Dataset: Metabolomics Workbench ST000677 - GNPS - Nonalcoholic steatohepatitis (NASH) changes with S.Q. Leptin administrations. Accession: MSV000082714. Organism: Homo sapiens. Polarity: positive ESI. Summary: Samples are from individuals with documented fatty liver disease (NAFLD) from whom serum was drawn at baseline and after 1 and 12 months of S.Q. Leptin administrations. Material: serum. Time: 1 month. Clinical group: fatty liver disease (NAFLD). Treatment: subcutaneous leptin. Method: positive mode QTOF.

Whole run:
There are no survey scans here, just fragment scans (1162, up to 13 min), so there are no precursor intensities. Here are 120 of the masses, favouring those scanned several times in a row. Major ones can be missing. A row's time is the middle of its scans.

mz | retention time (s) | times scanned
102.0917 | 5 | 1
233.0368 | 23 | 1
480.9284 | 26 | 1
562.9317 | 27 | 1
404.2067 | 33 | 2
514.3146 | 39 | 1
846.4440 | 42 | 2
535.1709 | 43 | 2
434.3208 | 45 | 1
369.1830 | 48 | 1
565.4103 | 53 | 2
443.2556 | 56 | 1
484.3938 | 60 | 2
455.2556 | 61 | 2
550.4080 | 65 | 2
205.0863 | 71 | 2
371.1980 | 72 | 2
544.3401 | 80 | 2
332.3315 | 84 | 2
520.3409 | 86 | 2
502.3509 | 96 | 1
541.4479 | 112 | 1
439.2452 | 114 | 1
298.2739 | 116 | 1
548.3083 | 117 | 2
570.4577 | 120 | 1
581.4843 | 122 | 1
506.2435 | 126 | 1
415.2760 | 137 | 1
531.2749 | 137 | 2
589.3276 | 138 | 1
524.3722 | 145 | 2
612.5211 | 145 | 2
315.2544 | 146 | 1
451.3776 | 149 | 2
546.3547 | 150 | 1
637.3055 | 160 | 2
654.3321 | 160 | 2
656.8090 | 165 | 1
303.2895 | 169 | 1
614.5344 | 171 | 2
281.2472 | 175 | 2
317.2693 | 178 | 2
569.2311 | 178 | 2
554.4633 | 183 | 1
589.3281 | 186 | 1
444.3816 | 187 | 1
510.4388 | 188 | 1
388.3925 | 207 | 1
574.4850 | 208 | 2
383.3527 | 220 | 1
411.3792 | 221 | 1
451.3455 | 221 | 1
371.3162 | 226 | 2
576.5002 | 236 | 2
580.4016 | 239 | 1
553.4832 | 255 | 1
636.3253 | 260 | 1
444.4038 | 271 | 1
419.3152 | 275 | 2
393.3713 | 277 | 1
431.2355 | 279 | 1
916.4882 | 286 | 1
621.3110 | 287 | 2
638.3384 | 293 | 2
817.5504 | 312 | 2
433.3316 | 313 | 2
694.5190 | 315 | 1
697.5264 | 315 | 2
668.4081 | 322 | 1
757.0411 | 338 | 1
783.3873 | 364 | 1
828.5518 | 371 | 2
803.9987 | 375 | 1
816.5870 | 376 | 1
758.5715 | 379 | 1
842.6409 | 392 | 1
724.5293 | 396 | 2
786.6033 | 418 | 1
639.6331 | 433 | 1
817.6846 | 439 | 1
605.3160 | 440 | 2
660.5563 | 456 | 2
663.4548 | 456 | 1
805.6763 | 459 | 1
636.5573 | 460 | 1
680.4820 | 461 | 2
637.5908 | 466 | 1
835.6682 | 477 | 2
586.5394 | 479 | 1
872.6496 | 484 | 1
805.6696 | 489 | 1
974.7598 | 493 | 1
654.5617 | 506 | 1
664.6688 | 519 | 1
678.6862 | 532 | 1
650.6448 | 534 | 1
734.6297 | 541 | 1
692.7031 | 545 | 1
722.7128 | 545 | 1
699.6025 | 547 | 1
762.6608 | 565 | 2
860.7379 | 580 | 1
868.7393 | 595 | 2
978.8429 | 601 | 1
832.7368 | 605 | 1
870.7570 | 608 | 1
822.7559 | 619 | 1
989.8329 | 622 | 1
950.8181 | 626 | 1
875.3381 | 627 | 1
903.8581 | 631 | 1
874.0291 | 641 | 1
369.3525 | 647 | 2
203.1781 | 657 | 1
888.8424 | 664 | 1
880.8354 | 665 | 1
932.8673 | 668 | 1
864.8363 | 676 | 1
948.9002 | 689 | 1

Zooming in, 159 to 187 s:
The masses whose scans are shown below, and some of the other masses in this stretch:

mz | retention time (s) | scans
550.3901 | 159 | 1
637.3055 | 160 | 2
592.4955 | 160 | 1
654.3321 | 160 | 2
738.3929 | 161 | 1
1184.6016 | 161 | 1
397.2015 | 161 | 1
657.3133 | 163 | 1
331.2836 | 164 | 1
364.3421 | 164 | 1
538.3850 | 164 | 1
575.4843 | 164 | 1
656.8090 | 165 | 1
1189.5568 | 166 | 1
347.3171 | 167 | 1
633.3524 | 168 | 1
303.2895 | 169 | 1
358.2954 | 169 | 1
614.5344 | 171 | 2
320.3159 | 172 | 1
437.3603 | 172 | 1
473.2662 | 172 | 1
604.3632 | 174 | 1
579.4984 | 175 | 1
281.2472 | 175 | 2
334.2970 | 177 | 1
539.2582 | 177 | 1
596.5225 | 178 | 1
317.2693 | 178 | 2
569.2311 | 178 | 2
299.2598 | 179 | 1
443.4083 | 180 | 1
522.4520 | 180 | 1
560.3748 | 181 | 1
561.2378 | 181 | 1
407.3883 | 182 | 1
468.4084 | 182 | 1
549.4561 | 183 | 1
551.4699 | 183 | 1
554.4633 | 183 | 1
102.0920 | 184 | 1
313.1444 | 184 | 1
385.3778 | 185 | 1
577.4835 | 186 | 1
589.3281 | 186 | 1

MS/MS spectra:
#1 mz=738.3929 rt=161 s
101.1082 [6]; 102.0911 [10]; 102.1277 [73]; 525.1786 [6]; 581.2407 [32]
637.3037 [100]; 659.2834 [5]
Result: Fragments with one fitting formula: 102.1277 C6H16N+, 101.1082 C5H13N2+.

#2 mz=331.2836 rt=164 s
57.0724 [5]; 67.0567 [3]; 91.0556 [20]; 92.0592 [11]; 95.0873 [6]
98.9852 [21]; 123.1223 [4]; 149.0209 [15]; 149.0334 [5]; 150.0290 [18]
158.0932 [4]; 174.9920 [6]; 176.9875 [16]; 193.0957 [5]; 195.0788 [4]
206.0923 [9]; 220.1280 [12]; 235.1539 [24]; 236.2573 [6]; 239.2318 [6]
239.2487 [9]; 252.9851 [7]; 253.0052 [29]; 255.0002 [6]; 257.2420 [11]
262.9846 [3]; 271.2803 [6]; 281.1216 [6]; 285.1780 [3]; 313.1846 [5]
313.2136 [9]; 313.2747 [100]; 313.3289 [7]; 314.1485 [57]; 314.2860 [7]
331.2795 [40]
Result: Tentatively the lipid MG 16:0 (C19H38O4, [M+H]+).

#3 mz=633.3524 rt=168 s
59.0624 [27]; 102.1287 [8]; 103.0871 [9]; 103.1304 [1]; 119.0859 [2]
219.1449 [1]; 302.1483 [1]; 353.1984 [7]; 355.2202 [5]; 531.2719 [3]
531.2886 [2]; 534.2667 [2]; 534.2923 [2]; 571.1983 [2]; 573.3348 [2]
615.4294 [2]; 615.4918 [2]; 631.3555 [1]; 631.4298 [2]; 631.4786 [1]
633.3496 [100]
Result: Fragments with one fitting formula: 119.0859 C9H11+, 103.0871 C4H11N2O+.

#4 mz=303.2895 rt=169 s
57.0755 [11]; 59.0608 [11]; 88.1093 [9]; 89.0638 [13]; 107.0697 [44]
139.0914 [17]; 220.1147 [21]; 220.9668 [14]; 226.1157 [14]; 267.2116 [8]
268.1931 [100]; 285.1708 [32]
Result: The ion is C18H39O3+. This ion alone may not settle the call.

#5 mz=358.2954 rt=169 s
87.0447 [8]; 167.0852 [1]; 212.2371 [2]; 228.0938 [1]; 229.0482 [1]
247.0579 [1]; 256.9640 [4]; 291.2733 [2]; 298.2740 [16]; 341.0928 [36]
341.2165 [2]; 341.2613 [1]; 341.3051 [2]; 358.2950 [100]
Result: Best ion formula, uncertain: C20H40NO4+.

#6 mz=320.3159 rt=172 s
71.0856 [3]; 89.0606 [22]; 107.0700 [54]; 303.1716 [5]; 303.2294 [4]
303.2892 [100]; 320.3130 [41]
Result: [M+NH4]+ of C18H38O3; a weak lead is 2-(2-tetradecoxyethoxy)ethanol, CCCCCCCCCCCCCCOCCOCCO or something close to it. (p = 0.61).
Fragment ions:
320.3130 = C18H42NO3+ precursor
303.2892 = C18H39O3+ (loss of NH3)
107.0700 = C4H11O3+

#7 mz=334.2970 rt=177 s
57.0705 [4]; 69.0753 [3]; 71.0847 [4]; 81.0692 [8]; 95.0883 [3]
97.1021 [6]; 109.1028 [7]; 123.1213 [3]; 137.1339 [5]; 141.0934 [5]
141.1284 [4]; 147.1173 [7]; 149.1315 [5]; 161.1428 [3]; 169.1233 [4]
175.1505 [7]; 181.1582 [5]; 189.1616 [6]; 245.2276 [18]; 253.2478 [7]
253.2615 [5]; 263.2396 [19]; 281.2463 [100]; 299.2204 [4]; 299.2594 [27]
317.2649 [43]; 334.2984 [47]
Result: Likely 9,10-Dihydroxystearic acid, CCCCCCCCC(O)C(O)CCCCCCCC(=O)O or a close isomer (C18H36O4, [M+NH4]+). (p = 0.71). Class: Fatty Acyls.
Fragment ions:
334.2984 = C18H40NO4+ precursor
299.2594 = C18H35O3+ (loss of H2O + NH3)
281.2463 = C18H33O2+ (loss of 2 H2O + NH3)
245.2276 = C18H29+
181.1582 = C12H21O+
149.1315 = C11H17+
147.1173 = C11H15+
81.0692 = C6H9+

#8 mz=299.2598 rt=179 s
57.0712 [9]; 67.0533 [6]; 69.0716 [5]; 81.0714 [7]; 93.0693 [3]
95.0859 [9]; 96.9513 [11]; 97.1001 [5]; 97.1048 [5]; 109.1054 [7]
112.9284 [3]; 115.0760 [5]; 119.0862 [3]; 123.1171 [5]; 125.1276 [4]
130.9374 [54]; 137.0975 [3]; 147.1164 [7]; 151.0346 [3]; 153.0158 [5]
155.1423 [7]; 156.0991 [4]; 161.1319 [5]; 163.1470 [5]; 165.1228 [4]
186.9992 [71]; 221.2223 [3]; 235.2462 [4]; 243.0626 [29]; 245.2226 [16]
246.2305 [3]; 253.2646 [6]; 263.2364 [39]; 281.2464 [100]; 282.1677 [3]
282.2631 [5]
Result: Appears at about the same time as scan 7, and together they fit one molecule, C18H36O4, as [M+NH4]+ there and [M+H-H2O]+ here. The ion is then C18H35O3+.

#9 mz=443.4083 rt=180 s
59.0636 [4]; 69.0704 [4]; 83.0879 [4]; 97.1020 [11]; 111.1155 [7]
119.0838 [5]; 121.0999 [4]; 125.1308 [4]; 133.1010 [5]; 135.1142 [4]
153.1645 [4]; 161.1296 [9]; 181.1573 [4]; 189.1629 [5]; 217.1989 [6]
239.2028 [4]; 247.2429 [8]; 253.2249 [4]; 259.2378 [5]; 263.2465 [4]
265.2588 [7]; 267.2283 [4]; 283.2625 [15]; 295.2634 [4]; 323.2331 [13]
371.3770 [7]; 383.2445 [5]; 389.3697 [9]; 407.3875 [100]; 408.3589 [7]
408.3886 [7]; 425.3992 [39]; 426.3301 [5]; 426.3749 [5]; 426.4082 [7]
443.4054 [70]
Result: Formula candidates: C27H55O4+ 0.93. If right, neutral C27H54O4, [M+H]+. Under C27H55O4+: peaks explained: 425.3992 C27H53O3+, 407.3875 C27H51O2+, 283.2625 C18H35O2+, 189.1629 C14H21+, 133.1010 C10H13+, 97.1020 C7H13+, 69.0704 C5H9+. Mass differences fit 2 H2O to 407.3875.

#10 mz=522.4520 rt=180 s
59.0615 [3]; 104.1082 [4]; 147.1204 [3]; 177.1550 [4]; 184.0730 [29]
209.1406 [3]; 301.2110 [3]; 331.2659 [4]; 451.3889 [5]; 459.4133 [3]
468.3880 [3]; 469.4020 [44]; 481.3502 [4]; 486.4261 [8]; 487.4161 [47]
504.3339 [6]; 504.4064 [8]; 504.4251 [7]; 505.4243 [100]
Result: Formula candidates: C32H60NO4+ 0.89. If right, neutral C32H56O4, [M+NH4]+. Under C32H60NO4+: peaks explained: 505.4243 C32H57O4+, 487.4161 C32H55O3+, 469.4020 C32H53O2+. Mass differences fit NH3 to 505.4243, H2O + NH3 to 487.4161.

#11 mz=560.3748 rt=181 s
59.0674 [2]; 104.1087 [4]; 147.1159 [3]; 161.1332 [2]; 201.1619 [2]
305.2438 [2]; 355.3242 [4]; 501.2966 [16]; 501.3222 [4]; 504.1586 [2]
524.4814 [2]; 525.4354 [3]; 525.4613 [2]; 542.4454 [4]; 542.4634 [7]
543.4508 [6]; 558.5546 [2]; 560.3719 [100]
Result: Fragments with one fitting formula: 161.1332 C12H17+, 147.1159 C11H15+.

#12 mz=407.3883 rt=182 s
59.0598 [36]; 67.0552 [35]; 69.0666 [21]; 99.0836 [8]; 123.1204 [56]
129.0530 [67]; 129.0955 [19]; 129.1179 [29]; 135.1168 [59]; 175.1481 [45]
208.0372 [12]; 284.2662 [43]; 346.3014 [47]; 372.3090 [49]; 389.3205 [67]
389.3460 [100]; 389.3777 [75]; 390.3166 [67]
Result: Best ion formula, uncertain: C27H51O2+. Possibly formed in the source.

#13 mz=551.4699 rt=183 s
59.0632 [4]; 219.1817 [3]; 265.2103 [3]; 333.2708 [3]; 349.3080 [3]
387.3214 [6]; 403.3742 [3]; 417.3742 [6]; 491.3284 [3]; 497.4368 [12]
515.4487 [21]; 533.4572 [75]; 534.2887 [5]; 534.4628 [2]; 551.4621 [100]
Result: Formula candidates: C33H64N2O2P+ 0.12. Mass differences fit H2O to 533.4572, 2 H2O to 515.4487, 3 H2O to 497.4368.

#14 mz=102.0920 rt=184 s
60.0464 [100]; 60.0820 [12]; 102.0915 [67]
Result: Best ion formula, uncertain: C5H12NO+.

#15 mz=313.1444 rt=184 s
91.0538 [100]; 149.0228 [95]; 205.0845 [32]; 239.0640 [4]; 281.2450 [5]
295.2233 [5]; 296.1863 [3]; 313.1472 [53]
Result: Formula candidates: C19H21O4+ 0.84. If right, neutral C19H20O4, [M+H]+. Under C19H21O4+: fragment formulas: 205.0845 C12H13O3+, 149.0228 C8H5O3+, 91.0538 C7H7+.

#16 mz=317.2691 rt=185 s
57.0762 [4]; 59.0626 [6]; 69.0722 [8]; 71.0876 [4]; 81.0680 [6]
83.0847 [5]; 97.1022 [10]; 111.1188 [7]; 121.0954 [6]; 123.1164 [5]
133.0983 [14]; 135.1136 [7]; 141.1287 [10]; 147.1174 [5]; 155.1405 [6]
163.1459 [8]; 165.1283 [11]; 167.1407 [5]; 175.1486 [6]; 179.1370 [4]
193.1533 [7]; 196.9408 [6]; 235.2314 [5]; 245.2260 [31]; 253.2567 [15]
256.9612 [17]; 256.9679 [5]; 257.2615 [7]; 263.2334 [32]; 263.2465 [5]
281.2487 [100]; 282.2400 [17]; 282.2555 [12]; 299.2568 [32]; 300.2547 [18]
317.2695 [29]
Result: Appears at about the same time as scan 7, and the two masses fit one molecule, C18H36O4, as [M+NH4]+ there and [M+H]+ here. So this ion is probably C18H37O4+.
Fragment ions:
317.2695 = C18H37O4+ precursor
299.2568 = C18H35O3+ (loss of H2O)
281.2487 = C18H33O2+ (loss of 2 H2O)
245.2260 = C18H29+
165.1283 = C11H17O+
147.1174 = C11H15+
123.1164 = C9H15+
83.0847 = C6H11+
Candidates for C18H36O4 [M+H]+, with the chance of each:
9,10-Dihydroxystearic acid, CCCCCCCCC(O)C(O)CCCCCCCC(=O)O, p=0.25
10,18-dihydroxyoctadecanoic acid, O=C(O)CCCCCCCCC(O)CCCCCCCCO, p=0.05
9,18-dihydroxyoctadecanoic acid, O=C(O)CCCCCCCC(O)CCCCCCCCCO, p=0.03
not listed, p=0.67

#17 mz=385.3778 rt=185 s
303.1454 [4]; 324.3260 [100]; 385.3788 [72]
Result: Formula candidates: C23H49N2O2+ 0.13.

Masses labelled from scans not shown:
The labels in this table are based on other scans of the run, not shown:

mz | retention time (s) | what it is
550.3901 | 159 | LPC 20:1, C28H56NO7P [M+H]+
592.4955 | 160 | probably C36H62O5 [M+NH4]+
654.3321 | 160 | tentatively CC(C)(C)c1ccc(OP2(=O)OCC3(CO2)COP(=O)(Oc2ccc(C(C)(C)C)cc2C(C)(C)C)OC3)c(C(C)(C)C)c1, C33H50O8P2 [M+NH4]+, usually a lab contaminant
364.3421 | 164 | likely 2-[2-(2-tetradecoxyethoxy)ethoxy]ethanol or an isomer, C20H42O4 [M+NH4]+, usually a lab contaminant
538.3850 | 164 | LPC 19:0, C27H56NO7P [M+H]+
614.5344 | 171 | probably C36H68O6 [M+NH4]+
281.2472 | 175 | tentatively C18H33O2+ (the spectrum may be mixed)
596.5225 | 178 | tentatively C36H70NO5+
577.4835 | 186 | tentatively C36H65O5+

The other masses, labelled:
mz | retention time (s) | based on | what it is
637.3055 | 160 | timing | probably [M+H]+ of the molecule that gives 654.3321 (C33H50O8P2), usually a lab contaminant
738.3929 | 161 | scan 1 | not assigned
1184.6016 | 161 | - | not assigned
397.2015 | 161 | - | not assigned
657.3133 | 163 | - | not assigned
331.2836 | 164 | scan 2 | tentatively MG 16:0, C19H38O4 [M+H]+
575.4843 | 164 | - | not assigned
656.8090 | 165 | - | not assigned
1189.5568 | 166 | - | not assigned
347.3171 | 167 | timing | probably [M+H]+ of the molecule that gives 364.3421 (likely 2-[2-(2-tetradecoxyethoxy)ethoxy]ethanol or an isomer), usually a lab contaminant
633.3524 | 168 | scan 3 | not assigned
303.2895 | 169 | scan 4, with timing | probably [M+H]+ of the molecule that gives 320.3159 (tentatively 2-(2-tetradecoxyethoxy)ethanol or an isomer), usually a lab contaminant
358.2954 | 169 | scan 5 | tentatively C20H40NO4+
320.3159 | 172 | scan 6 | tentatively 2-(2-tetradecoxyethoxy)ethanol or an isomer, C18H38O3 [M+NH4]+, usually a lab contaminant
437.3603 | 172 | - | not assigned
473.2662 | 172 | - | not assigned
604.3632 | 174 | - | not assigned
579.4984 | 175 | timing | probably [M+H-H2O]+ of the molecule that gives 614.5344 (C36H68O6)
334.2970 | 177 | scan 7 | likely 9,10-Dihydroxystearic acid or an isomer, C18H36O4 [M+NH4]+
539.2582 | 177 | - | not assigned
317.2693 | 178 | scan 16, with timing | probably [M+H]+ of the molecule that gives 334.2970 (likely 9,10-Dihydroxystearic acid or an isomer)
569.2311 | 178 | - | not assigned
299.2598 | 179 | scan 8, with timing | probably [M+H-H2O]+ of the molecule that gives 334.2970 (likely 9,10-Dihydroxystearic acid or an isomer)
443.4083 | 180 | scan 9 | not assigned
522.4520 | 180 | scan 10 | not assigned
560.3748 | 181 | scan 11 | not assigned
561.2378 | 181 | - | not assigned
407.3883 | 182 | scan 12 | tentatively C27H51O2+
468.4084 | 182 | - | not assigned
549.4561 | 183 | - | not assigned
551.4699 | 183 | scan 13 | not assigned
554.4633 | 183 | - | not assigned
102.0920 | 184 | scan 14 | tentatively C5H12NO+
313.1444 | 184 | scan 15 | not assigned
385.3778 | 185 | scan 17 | not assigned
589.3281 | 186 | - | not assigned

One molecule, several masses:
- At 160 s, 2 masses probably come from one molecule, tentatively CC(C)(C)c1ccc(OP2(=O)OCC3(CO2)COP(=O)(Oc2ccc(C(C)(C)C)cc2C(C)(C)C)OC3)c(C(C)(C)C)c1 (C33H50O8P2), usually a lab contaminant: 654.3321 [M+NH4]+ and 637.3055 [M+H]+.
- At 164 s, 2 masses probably come from one molecule, likely 2-[2-(2-tetradecoxyethoxy)ethoxy]ethanol or an isomer (C20H42O4), usually a lab contaminant: 364.3421 [M+NH4]+ and 347.3171 [M+H]+.
- At 171 s, 2 masses probably come from one molecule, C36H68O6: 614.5344 [M+NH4]+ and 579.4984 [M+H-H2O]+.
- At 172 s, 2 masses probably come from one molecule, tentatively 2-(2-tetradecoxyethoxy)ethanol or an isomer (C18H38O3), usually a lab contaminant: 320.3159 [M+NH4]+ and 303.2895 [M+H]+.
- At 177 s, 3 masses probably come from one molecule, likely 9,10-Dihydroxystearic acid or an isomer (C18H36O4): 334.2970 [M+NH4]+, 317.2693 [M+H]+ and 299.2598 [M+H-H2O]+.